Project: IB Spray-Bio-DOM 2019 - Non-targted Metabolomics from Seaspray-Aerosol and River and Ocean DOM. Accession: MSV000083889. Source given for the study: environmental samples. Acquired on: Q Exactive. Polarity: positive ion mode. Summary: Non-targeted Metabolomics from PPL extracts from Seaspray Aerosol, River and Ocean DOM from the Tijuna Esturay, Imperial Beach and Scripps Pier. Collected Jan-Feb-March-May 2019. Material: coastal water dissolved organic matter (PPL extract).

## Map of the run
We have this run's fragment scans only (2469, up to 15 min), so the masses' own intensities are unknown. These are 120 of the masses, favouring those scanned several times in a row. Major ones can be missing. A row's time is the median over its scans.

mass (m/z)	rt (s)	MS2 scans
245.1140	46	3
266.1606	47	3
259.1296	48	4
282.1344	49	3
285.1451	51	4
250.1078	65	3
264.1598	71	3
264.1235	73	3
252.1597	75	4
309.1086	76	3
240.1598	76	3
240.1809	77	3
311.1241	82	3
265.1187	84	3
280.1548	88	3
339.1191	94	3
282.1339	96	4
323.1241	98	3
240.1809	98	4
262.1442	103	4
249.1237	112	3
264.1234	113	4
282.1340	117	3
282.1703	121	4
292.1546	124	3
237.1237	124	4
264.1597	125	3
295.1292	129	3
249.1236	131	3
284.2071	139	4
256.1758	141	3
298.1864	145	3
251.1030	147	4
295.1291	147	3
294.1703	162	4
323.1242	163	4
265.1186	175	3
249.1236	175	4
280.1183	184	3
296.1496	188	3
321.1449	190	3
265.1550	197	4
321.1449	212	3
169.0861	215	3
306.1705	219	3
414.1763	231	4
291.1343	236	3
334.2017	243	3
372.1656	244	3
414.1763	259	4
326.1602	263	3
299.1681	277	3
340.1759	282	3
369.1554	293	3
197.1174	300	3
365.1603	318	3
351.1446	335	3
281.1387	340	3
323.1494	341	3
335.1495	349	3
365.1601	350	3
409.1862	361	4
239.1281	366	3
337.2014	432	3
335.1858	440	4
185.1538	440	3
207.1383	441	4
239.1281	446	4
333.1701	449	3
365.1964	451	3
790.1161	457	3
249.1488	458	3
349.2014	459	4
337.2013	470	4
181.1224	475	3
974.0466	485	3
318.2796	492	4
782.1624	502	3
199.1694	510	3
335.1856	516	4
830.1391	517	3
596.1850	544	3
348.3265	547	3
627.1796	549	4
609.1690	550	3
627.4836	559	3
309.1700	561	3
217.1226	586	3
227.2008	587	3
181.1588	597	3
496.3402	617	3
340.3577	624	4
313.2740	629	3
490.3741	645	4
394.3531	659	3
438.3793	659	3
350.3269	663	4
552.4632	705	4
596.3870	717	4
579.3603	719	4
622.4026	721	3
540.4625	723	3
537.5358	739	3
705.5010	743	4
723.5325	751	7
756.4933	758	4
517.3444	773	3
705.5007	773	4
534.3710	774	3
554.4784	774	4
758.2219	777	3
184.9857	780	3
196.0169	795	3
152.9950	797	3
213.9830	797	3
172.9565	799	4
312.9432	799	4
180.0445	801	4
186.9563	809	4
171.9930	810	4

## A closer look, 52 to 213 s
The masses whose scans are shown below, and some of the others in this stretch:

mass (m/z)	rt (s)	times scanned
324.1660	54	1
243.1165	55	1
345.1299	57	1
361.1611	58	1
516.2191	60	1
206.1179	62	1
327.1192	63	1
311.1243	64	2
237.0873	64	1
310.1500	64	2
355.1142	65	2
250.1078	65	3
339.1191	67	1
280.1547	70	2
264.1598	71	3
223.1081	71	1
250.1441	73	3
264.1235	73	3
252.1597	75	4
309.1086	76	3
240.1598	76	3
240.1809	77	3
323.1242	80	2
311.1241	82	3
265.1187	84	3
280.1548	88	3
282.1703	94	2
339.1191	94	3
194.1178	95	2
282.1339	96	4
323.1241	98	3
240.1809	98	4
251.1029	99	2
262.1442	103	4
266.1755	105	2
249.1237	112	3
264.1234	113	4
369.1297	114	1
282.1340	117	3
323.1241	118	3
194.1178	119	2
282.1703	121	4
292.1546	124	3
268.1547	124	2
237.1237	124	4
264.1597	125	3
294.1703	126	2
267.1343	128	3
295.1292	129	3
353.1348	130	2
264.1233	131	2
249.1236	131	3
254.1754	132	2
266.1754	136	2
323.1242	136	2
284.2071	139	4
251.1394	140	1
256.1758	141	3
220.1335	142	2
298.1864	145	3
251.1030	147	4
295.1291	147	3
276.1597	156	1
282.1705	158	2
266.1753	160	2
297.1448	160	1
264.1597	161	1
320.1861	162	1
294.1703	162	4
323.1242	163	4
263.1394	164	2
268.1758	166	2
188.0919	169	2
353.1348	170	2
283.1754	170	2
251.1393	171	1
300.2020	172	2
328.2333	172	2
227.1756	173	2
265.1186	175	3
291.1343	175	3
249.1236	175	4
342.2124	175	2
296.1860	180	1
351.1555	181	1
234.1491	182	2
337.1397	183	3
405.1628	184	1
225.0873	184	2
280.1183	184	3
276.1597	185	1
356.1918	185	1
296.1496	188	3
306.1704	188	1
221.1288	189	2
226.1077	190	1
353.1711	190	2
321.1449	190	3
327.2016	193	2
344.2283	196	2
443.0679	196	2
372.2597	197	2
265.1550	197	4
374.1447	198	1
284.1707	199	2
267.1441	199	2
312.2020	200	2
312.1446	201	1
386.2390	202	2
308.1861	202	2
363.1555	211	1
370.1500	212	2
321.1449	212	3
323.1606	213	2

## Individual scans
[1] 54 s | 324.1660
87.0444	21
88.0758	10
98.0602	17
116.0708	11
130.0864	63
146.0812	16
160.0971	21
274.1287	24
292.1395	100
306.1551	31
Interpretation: The ion is C13H26NO8+. Likely class: Organooxygen compounds.
Assigned peaks: 87.0444 C4H7O2+; 88.0758 C4H10NO+; 98.0602 C5H8NO+; 116.0708 C5H10NO2+; 130.0864 C6H12NO2+; 146.0812 C6H12NO3+; 160.0971 C7H14NO3+; 274.1287 C12H20NO6+; 292.1395 C12H22NO7+ (loss of CH4O); 306.1551 C13H24NO7+ (loss of H2O)

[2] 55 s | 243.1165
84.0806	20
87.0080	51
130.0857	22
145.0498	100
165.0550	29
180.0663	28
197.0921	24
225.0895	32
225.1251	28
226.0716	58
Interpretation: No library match. No confident formula. By mass alone: 84.0806 C5H10N+. Commonly read as 84.0806 (lysine or pipecolate immonium), though other structures fit.

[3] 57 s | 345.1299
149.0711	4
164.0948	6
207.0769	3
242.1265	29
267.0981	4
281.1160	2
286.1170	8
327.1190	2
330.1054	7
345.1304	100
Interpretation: Ion C14H21N2O8+, likely [M+H]+ of C14H20N2O8; structure open. Likely class: Carboxylic acids and derivatives.
Assigned peaks: 149.0711 C8H9N2O+; 164.0948 C9H12N2O+•; 207.0769 C10H11N2O3+; 242.1265 C11H18N2O4+•; 267.0981 C12H15N2O5+ (loss of C2H6O3); 286.1170 C12H18N2O6+•; 327.1190 C14H19N2O7+ (loss of H2O); 330.1054 C13H18N2O8+•; 345.1304 C14H21N2O8+ (precursor)

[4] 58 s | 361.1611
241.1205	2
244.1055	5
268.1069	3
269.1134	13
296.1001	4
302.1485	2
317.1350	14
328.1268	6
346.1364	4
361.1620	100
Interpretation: Ion C15H25N2O8+, likely [M+H]+ of C15H24N2O8; structure open.
Assigned peaks: 244.1055 C10H16N2O5+•; 269.1134 C12H17N2O5+ (loss of C3H8O3); 296.1001 C13H16N2O6+•; 302.1485 C13H22N2O6+•; 317.1350 C13H21N2O7+ (loss of C2H4O); 328.1268 C14H20N2O7+•; 361.1620 C15H25N2O8+ (precursor)
Structure candidates for C15H24N2O8 [M+H]+, most likely first: COC1=C(NC(C(=O)O)C(C)O)CC(O)(CO)CC1=NC=C(O)CO (in silico) (6%); COC1=C(NCC(C)=O)CC(O)(CO)C(O)C1=NC(C(=O)O)C(C)O (4%); not listed (90%)

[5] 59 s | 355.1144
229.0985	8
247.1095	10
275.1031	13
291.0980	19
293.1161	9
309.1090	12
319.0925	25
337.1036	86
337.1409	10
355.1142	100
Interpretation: Ion C15H19N2O8+, likely [M+H]+ of C15H18N2O8; structure open.
Assigned peaks: 275.1031 C14H15N2O4+ (loss of CH4O4); 291.0980 C14H15N2O5+ (loss of CH2O2 + H2O); 309.1090 C14H17N2O6+ (loss of CH2O2); 319.0925 C15H15N2O6+ (loss of 2 H2O); 337.1036 C15H17N2O7+ (loss of H2O); 355.1142 C15H19N2O8+ (precursor)
Structure candidates for C15H18N2O8 [M+H]+, most likely first: O=C(O)CCCC(NC=CC1=CC(C(=O)O)=NC(C(=O)O)C1)C(=O)O (in silico) (8%); Nc1c(CC(=O)O)c(N)c(CC(=O)O)c(CC(=O)O)c1CCC(=O)O (4%); Nc1c(CCC(=O)O)c(CC(=O)O)c(N)c(CC(=O)O)c1CC(=O)O (3%); not listed (85%)

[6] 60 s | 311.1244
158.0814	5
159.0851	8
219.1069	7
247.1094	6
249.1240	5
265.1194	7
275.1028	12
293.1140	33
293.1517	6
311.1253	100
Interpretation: Ion C14H19N2O6+, likely [M+H]+ of C14H18N2O6; structure open.
Assigned peaks: 158.0814 C7H12NO3+; 249.1240 C13H17N2O3+ (loss of CH2O3); 265.1194 C13H17N2O4+ (loss of CH2O2); 275.1028 C14H15N2O4+ (loss of 2 H2O); 293.1140 C14H17N2O5+ (loss of H2O); 311.1253 C14H19N2O6+ (precursor)

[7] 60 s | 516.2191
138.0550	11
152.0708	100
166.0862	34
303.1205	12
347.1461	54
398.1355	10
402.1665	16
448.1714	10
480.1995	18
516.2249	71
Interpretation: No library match. Formula candidates: C22H34N3O11+, score 0.18. By mass alone: 152.0708 C8H10NO2+, 138.0550 C7H8NO2+.

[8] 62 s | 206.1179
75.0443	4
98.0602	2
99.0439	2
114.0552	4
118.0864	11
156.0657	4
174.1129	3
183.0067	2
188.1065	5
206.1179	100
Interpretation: The ion is C12H16NO2+.
Assigned peaks: 75.0443 C3H7O2+; 98.0602 C5H8NO+; 99.0439 C5H7O2+; 114.0552 C5H8NO2+ (loss of C7H8); 118.0864 C5H12NO2+ (loss of C7H4); 188.1065 C12H14NO+ (loss of H2O); 206.1179 C12H16NO2+ (precursor)

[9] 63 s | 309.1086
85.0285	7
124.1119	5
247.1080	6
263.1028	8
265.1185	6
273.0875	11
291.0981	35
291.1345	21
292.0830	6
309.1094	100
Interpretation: Ion C14H17N2O6+, likely [M+H]+ of C14H16N2O6; structure open.
Assigned peaks: 85.0285 C4H5O2+; 124.1119 C8H14N+; 247.1080 C13H15N2O3+ (loss of CH2O3); 263.1028 C13H15N2O4+ (loss of CH2O2); 265.1185 C13H17N2O4+ (loss of CO2); 273.0875 C14H13N2O4+ (loss of 2 H2O); 291.0981 C14H15N2O5+ (loss of H2O); 309.1094 C14H17N2O6+ (precursor)
Structure candidates for C14H16N2O6 [M+H]+, most likely first: Indicaxanthin, O=C([O-])C1=CC(=CC=[N+]2CCCC2C(=O)O)CC(C(=O)O)N1 (10%); not listed (90%)

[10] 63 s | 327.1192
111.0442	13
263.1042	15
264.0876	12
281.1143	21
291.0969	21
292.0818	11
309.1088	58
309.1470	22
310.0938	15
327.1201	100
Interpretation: The ion is C14H19N2O7+. Likely class: Carboxylic acids and derivatives.
Assigned peaks: 111.0442 C6H7O2+; 264.0876 C13H14NO5+ (loss of CH5NO2); 281.1143 C13H17N2O5+ (loss of CH2O2); 292.0818 C14H14NO6+ (loss of H2O + NH3); 309.1088 C14H17N2O6+ (loss of H2O); 327.1201 C14H19N2O7+ (precursor)

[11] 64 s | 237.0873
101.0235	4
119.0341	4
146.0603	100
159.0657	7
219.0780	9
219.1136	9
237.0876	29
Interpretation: The ion is C11H13N2O4+.
Assigned peaks: 101.0235 C4H5O3+; 146.0603 C9H8NO+ (loss of C2H5NO3); 159.0657 C7H11O4+ (loss of C4H2N2); 237.0876 C11H13N2O4+ (precursor)
Structure candidates for C11H12N2O4 [M+H]+, most likely first: 3-(3-hydroxy-2-oxo-2,3-dihydro-1H-indol-3-yl)-alanine, NC(CC1(O)C(=O)Nc2ccccc21)C(=O)O (34%); O=C(O)C(Cc1c[nH]c2ccc(O)cc12)NO (6%); Formylkynurenine, NC(CC(=O)c1ccccc1NC=O)C(=O)O (4%); not listed (56%)

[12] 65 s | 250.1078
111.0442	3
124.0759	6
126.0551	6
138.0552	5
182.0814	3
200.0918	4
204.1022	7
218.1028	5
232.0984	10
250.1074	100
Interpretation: The ion is C13H16NO4+.
Assigned peaks: 111.0442 C6H7O2+; 124.0759 C7H10NO+; 126.0551 C6H8NO2+; 138.0552 C7H8NO2+; 182.0814 C9H12NO3+ (loss of C4H4O); 200.0918 C9H14NO4+ (loss of C4H2); 204.1022 C12H14NO2+ (loss of CH2O2); 250.1074 C13H16NO4+ (precursor)

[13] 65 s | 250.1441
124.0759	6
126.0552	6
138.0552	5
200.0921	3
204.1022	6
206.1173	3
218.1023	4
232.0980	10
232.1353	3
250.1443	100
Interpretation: The ion is C14H20NO3+.
Assigned peaks: 124.0759 C7H10NO+; 126.0552 C6H8NO2+; 138.0552 C7H8NO2+; 204.1022 C12H14NO2+ (loss of C2H6O); 206.1173 C12H16NO2+ (loss of C2H4O); 250.1443 C14H20NO3+ (precursor)

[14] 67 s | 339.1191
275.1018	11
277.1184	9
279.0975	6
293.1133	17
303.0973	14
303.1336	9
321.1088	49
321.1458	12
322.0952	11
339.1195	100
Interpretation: Ion C15H19N2O7+, likely [M+H]+ of C15H18N2O7; structure open.
Assigned peaks: 277.1184 C14H17N2O4+ (loss of CH2O3); 279.0975 C13H15N2O5+ (loss of C2H4O2); 293.1133 C14H17N2O5+ (loss of CH2O2); 303.0973 C15H15N2O5+ (loss of 2 H2O); 321.1088 C15H17N2O6+ (loss of H2O); 339.1195 C15H19N2O7+ (precursor)

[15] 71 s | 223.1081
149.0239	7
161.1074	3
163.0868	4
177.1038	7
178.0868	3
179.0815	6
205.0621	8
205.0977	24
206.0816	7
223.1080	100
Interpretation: The ion is C11H15N2O3+.
Assigned peaks: 149.0239 C8H5O3+ (loss of C3H10N2); 161.1074 C10H13N2+ (loss of CH2O3); 163.0868 C9H11N2O+ (loss of C2H4O2); 178.0868 C10H12NO2+ (loss of CH3NO); 179.0815 C9H11N2O2+ (loss of C2H4O); 205.0977 C11H13N2O2+ (loss of H2O); 206.0816 C11H12NO3+ (loss of NH3); 223.1080 C11H15N2O3+ (precursor)

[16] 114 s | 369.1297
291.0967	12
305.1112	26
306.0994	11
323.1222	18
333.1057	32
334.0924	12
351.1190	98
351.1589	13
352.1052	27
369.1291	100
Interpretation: The ion is C16H21N2O8+.
Assigned peaks: 305.1112 C12H19NO8+•; 334.0924 C16H16NO7+ (loss of H2O + NH3); 351.1190 C16H19N2O7+ (loss of H2O); 369.1291 C16H21N2O8+ (precursor)

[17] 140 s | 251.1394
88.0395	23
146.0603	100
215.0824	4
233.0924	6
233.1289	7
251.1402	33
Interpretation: Ion C13H19N2O3+, likely [M+H]+ of C13H18N2O3; structure open.
Assigned peaks: 88.0395 C3H6NO2+; 146.0603 C9H8NO+; 233.1289 C13H17N2O2+ (loss of H2O); 251.1402 C13H19N2O3+ (precursor)

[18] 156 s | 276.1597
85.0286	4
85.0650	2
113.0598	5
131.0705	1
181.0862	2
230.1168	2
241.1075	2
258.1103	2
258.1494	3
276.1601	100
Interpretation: The ion is C16H22NO3+.
Assigned peaks: 85.0286 C4H5O2+; 85.0650 C5H9O+; 113.0598 C6H9O2+; 131.0705 C6H11O3+; 181.0862 C10H13O3+ (loss of C6H9N); 258.1494 C16H20NO2+ (loss of H2O); 276.1601 C16H22NO3+ (precursor)

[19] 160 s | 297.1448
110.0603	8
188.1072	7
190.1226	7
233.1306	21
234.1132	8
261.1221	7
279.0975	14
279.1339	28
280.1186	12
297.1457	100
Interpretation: The ion is C14H21N2O5+.
Assigned peaks: 110.0603 C6H8NO+; 188.1072 C12H14NO+; 190.1226 C12H16NO+; 234.1132 C13H16NO3+ (loss of CH5NO2); 279.1339 C14H19N2O4+ (loss of H2O); 280.1186 C14H18NO5+ (loss of NH3); 297.1457 C14H21N2O5+ (precursor)

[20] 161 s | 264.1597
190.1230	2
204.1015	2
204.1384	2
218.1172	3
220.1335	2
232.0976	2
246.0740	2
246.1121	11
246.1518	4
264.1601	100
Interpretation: Tentative composition C15H22NO3+. A better scan would help confirm this.
Assigned peaks: 190.1230 C12H16NO+ (loss of C3H6O2); 204.1015 C12H14NO2+ (loss of C3H8O); 204.1384 C13H18NO+ (loss of C2H4O2); 218.1172 C13H16NO2+ (loss of C2H6O); 220.1335 C13H18NO2+ (loss of C2H4O); 264.1601 C15H22NO3+ (precursor)

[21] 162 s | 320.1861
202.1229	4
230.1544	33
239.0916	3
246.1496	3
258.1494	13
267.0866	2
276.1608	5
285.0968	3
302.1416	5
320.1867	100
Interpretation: The ion is C18H26NO4+.
Assigned peaks: 202.1229 C13H16NO+; 230.1544 C15H20NO+ (loss of C3H6O3); 246.1496 C15H20NO2+ (loss of C3H6O2); 258.1494 C16H20NO2+ (loss of C2H6O2); 276.1608 C16H22NO3+ (loss of C2H4O); 320.1867 C18H26NO4+ (precursor)

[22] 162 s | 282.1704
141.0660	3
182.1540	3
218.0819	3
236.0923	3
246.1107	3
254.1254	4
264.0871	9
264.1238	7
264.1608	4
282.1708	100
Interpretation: Ion C15H24NO4+, likely [M+H]+ of C15H23NO4; structure open.

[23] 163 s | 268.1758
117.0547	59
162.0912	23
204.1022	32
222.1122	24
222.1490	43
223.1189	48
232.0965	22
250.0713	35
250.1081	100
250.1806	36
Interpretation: The ion is C11H26NO6+. A better scan would help confirm this.

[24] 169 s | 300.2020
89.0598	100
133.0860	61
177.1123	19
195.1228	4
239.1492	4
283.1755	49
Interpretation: [M+NH4]+ of C12H26O7, probably Hexaethylene glycol, OCCOCCOCCOCCOCCOCCO. Likely class: Organooxygen compounds.
Assigned peaks: 89.0598 C4H9O2+; 133.0860 C6H13O3+; 283.1755 C12H27O7+ (loss of NH3)
Structure candidates for C12H26O7 [M+NH4]+, most likely first: Hexaethylene glycol, OCCOCCOCCOCCOCCOCCO (77%); not listed (23%)

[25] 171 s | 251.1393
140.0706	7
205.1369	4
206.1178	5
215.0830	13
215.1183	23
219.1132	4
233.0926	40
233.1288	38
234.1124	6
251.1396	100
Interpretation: Ion C13H19N2O3+, likely [M+H]+ of C13H18N2O3; structure open.
Assigned peaks: 140.0706 C7H10NO2+; 206.1178 C12H16NO2+ (loss of CH3NO); 215.1183 C13H15N2O+ (loss of 2 H2O); 219.1132 C12H15N2O2+ (loss of CH4O); 233.1288 C13H17N2O2+ (loss of H2O); 234.1124 C13H16NO3+ (loss of NH3); 251.1396 C13H19N2O3+ (precursor)

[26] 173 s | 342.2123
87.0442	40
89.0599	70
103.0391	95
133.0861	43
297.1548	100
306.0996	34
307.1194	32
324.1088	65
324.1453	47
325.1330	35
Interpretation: Ion C14H32NO8+, likely [M+NH4]+ of C14H28O8; structure open.

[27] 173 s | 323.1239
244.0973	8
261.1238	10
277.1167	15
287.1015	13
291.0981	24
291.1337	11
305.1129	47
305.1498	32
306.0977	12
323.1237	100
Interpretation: Tentative composition C15H19N2O6+.
Assigned peaks: 244.0973 C14H14NO3+ (loss of CH5NO3); 261.1238 C14H17N2O3+ (loss of CH2O3); 291.0981 C14H15N2O5+ (loss of CH4O); 305.1129 C15H17N2O5+ (loss of H2O); 306.0977 C15H16NO6+ (loss of NH3); 323.1237 C15H19N2O6+ (precursor)

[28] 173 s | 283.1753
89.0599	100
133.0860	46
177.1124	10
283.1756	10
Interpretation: Appears at about the same time as scan 24, and the two masses fit one molecule, C12H26O7, as [M+NH4]+ there and [M+H]+ here. [M+H]+ of Hexaethylene glycol (C12H26O7); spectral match. OCCOCCOCCOCCOCCOCCO Stereochemistry is not determined. Compound class: Organic oxygen compounds / Organooxygen compounds.
Assigned peaks: 89.0599 C4H9O2+; 133.0860 C6H13O3+; 177.1124 C8H17O4+; 283.1756 C12H27O7+ (precursor)

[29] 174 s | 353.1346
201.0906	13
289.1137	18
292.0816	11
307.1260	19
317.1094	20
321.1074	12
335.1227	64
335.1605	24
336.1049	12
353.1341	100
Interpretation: Tentative composition C16H21N2O7+.

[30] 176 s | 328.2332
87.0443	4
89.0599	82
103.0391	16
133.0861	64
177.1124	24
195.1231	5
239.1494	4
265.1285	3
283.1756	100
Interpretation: Tentatively CCOCCOCCOCCOCCOCCOCCO (C14H30O7, [M+NH4]+). Likely class: Organooxygen compounds.
Assigned peaks: 87.0443 C4H7O2+; 89.0599 C4H9O2+; 103.0391 C4H7O3+; 133.0861 C6H13O3+; 177.1124 C8H17O4+; 195.1231 C8H19O5+; 239.1494 C10H23O6+ (loss of C4H11NO); 283.1756 C12H27O7+ (loss of C2H7N)
Structure candidates for C14H30O7 [M+NH4]+, most likely first: CCOCCOCCOCCOCCOCCOCCO (62%); not listed (38%)

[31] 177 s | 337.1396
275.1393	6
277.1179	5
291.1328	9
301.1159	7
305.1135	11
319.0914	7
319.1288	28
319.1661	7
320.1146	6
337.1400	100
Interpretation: Tentative composition C16H21N2O6+.
Assigned peaks: 275.1393 C15H19N2O3+ (loss of CH2O3); 277.1179 C14H17N2O4+ (loss of C2H4O2); 305.1135 C15H17N2O5+ (loss of CH4O); 319.1288 C16H19N2O5+ (loss of H2O); 337.1400 C16H21N2O6+ (precursor)

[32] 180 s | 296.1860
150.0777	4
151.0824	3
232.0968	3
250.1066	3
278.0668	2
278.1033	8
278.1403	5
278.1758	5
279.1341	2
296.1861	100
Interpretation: Tentative composition C16H26NO4+.

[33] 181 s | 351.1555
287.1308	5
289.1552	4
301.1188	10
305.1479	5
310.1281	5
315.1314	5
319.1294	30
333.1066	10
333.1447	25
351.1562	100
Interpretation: Tentative composition C17H23N2O6+.
Assigned peaks: 289.1552 C16H21N2O3+ (loss of CH2O3); 301.1188 C16H17N2O4+; 310.1281 C15H20NO6+ (loss of C2H3N); 319.1294 C16H19N2O5+ (loss of CH4O); 333.1447 C17H21N2O5+ (loss of H2O); 351.1562 C17H23N2O6+ (precursor)

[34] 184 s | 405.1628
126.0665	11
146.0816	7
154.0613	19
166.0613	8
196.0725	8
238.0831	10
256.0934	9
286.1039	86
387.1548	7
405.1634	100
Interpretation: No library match. Formula candidates: C15H25N4O9+, score 0.25. By mass alone: 154.0613 C6H8N3O2+, 146.0816 C6H12NO3+, 126.0665 C5H8N3O+.

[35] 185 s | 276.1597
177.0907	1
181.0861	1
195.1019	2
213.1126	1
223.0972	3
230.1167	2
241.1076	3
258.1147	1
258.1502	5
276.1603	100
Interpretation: Tentative composition C16H22NO3+.
Assigned peaks: 177.0907 C11H13O2+ (loss of C5H9NO); 181.0861 C10H13O3+ (loss of C6H9N); 195.1019 C11H15O3+ (loss of C5H7N); 258.1502 C16H20NO2+ (loss of H2O); 276.1603 C16H22NO3+ (precursor)

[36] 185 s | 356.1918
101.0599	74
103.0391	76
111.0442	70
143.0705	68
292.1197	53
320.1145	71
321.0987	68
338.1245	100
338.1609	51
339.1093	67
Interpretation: Tentative composition C14H30NO9+. A better scan would help confirm this. Some main peaks are unassigned, so the spectrum may be mixed.

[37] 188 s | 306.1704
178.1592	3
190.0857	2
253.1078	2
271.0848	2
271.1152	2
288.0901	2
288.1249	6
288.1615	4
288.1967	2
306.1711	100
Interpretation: Tentative composition C17H24NO4+.

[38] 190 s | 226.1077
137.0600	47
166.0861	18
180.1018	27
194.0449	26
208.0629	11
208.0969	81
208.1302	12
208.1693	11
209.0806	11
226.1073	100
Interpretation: Ion C11H16NO4+, likely [M+H]+ of C11H15NO4; structure open.
Assigned peaks: 137.0600 C8H9O2+ (loss of C3H7NO2); 166.0861 C9H12NO2+ (loss of C2H4O2); 180.1018 C10H14NO2+ (loss of CH2O2); 208.0969 C11H14NO3+ (loss of H2O); 209.0806 C11H13O4+ (loss of NH3); 226.1073 C11H16NO4+ (precursor)

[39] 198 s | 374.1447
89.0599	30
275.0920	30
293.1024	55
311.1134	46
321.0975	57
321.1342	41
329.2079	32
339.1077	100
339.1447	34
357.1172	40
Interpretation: Ion C16H24NO9+, likely [M+NH4]+ of C16H20O9; structure open.
Assigned peaks: 89.0599 C4H9O2+; 275.0920 C15H15O5+; 293.1024 C15H17O6+; 311.1134 C15H19O7+ (loss of CH5NO2); 321.0975 C16H17O7+ (loss of 2 H2O + NH3); 339.1077 C16H19O8+ (loss of H2O + NH3)

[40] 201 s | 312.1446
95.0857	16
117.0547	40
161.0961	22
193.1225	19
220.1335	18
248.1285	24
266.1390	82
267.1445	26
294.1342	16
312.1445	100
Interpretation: Ion C15H22NO6+, likely [M+H]+ of C15H21NO6; structure open.
Assigned peaks: 95.0857 C7H11+; 117.0547 C5H9O3+; 161.0961 C11H13O+; 193.1225 C12H17O2+; 220.1335 C13H18NO2+ (loss of C2H4O4); 248.1285 C14H18NO3+ (loss of CH2O2 + H2O); 266.1390 C14H20NO4+ (loss of CH2O2); 294.1342 C15H20NO5+ (loss of H2O); 312.1445 C15H22NO6+ (precursor)
Structure candidates for C15H21NO6 [M+H]+, most likely first: Domoic acid, CC(=CC=CC(C)C(=O)O)C1CNC(C(=O)O)C1CC(=O)O (11%); not listed (89%)

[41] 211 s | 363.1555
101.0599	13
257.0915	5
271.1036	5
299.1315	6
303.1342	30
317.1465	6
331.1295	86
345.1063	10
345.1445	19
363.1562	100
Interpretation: Ion C18H23N2O6+, likely [M+H]+ of C18H22N2O6; structure open.
Assigned peaks: 101.0599 C5H9O2+; 257.0915 C14H13N2O3+; 303.1342 C16H19N2O4+ (loss of C2H4O2); 331.1295 C17H19N2O5+ (loss of CH4O); 345.1445 C18H21N2O5+ (loss of H2O); 363.1562 C18H23N2O6+ (precursor)

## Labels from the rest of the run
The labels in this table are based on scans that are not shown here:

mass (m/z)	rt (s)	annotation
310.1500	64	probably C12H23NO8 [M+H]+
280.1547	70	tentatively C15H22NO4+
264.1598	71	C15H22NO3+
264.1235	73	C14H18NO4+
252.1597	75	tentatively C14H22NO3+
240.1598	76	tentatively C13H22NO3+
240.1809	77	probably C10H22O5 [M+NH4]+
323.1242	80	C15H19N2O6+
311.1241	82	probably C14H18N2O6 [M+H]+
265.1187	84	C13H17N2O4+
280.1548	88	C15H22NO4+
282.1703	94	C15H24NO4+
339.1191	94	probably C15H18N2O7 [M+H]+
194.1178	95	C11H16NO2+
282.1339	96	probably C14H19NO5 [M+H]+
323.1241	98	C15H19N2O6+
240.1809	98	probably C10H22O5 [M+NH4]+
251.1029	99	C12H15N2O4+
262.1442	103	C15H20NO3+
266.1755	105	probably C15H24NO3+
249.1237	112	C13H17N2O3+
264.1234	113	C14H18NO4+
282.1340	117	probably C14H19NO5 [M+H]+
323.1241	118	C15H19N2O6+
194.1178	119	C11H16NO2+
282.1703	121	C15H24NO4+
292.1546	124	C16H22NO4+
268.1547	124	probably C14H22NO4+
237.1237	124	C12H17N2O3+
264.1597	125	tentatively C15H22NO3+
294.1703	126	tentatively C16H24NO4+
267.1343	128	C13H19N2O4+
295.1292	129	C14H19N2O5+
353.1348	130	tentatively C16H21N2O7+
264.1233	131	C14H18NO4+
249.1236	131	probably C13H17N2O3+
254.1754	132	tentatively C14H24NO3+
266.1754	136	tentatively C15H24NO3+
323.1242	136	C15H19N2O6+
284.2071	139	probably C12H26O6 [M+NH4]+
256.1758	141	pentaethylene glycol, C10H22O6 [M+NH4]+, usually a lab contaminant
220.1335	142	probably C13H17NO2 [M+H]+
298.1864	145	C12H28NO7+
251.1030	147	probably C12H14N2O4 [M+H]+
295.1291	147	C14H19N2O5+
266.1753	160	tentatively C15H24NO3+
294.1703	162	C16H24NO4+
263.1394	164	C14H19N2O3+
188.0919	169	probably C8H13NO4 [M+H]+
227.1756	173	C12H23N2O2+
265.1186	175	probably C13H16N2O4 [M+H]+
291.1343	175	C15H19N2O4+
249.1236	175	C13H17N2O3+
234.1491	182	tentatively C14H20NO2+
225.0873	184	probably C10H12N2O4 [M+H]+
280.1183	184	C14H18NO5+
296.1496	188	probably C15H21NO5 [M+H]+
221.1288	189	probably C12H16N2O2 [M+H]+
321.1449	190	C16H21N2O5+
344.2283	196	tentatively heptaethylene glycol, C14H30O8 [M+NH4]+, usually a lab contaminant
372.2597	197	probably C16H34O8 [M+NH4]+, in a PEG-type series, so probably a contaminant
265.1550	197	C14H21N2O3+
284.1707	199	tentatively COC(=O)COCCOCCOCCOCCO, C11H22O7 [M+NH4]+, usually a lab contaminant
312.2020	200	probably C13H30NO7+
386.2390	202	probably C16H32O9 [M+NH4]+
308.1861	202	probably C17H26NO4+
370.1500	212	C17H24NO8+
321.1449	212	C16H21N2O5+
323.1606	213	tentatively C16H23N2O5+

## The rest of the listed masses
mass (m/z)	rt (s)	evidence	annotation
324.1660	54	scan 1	C13H26NO8+
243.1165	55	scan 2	not assigned
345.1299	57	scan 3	probably C14H20N2O8 [M+H]+
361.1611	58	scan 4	probably C15H24N2O8 [M+H]+
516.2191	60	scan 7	not assigned
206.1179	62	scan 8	C12H16NO2+
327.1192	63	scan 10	C14H19N2O7+
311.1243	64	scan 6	probably C14H18N2O6 [M+H]+
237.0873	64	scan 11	C11H13N2O4+
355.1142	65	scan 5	probably C15H18N2O8 [M+H]+
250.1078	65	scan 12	C13H16NO4+
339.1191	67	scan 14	probably C15H18N2O7 [M+H]+
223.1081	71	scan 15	C11H15N2O3+
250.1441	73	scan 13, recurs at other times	C14H20NO3+ (perhaps background, or a peak's tail)
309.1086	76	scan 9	probably C14H16N2O6 [M+H]+
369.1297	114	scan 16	C16H21N2O8+
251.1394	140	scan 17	probably C13H18N2O3 [M+H]+
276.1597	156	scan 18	C16H22NO3+
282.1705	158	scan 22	probably C15H23NO4 [M+H]+
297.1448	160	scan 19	C14H21N2O5+
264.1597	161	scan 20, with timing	probably [M+H-H2O]+ of the molecule that gives 282.1705 (C15H23NO4)
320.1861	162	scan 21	C18H26NO4+
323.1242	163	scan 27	tentatively C15H19N2O6+
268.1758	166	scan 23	probably C11H26NO6+
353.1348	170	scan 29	tentatively C16H21N2O7+
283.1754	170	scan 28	putatively Hexaethylene glycol, C12H26O7 [M+H]+, usually a lab contaminant
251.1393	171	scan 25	probably C13H18N2O3 [M+H]+
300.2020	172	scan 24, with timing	probably [M+NH4]+ of the molecule that gives 283.1754 (putatively Hexaethylene glycol), usually a lab contaminant
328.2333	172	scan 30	tentatively CCOCCOCCOCCOCCOCCOCCO, C14H30O7 [M+NH4]+, usually a lab contaminant
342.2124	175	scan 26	probably C14H28O8 [M+NH4]+
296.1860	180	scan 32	tentatively C16H26NO4+
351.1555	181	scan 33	tentatively C17H23N2O6+
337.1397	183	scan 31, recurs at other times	tentatively C16H21N2O6+ (perhaps background, or a peak's tail)
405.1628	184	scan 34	not assigned
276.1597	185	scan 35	tentatively C16H22NO3+
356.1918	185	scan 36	tentatively C14H30NO9+ (the spectrum may be mixed)
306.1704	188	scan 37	tentatively C17H24NO4+
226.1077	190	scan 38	probably C11H15NO4 [M+H]+
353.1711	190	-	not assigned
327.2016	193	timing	probably [M+H]+ of the molecule that gives 344.2283 (tentatively heptaethylene glycol), usually a lab contaminant
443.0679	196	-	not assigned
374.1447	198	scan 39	probably C16H20O9 [M+NH4]+
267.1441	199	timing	probably [M+H]+ of the molecule that gives 284.1707 (tentatively COC(=O)COCCOCCOCCOCCO), usually a lab contaminant
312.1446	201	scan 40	probably C15H21NO6 [M+H]+
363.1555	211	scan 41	probably C18H22N2O6 [M+H]+

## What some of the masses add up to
- At 158 s, 2 masses probably come from one molecule, C15H23NO4: 282.1705 [M+H]+ and 264.1597 [M+H-H2O]+.
- At 170 s, 2 masses probably come from one molecule, putatively Hexaethylene glycol (C12H26O7), usually a lab contaminant: 283.1754 [M+H]+ and 300.2020 [M+NH4]+.
- At 196 s, 2 masses probably come from one molecule, tentatively heptaethylene glycol (C14H30O8), usually a lab contaminant: 344.2283 [M+NH4]+ and 327.2016 [M+H]+.
- At 199 s, 2 masses probably come from one molecule, tentatively COC(=O)COCCOCCOCCOCCO (C11H22O7), usually a lab contaminant: 284.1707 [M+NH4]+ and 267.1441 [M+H]+.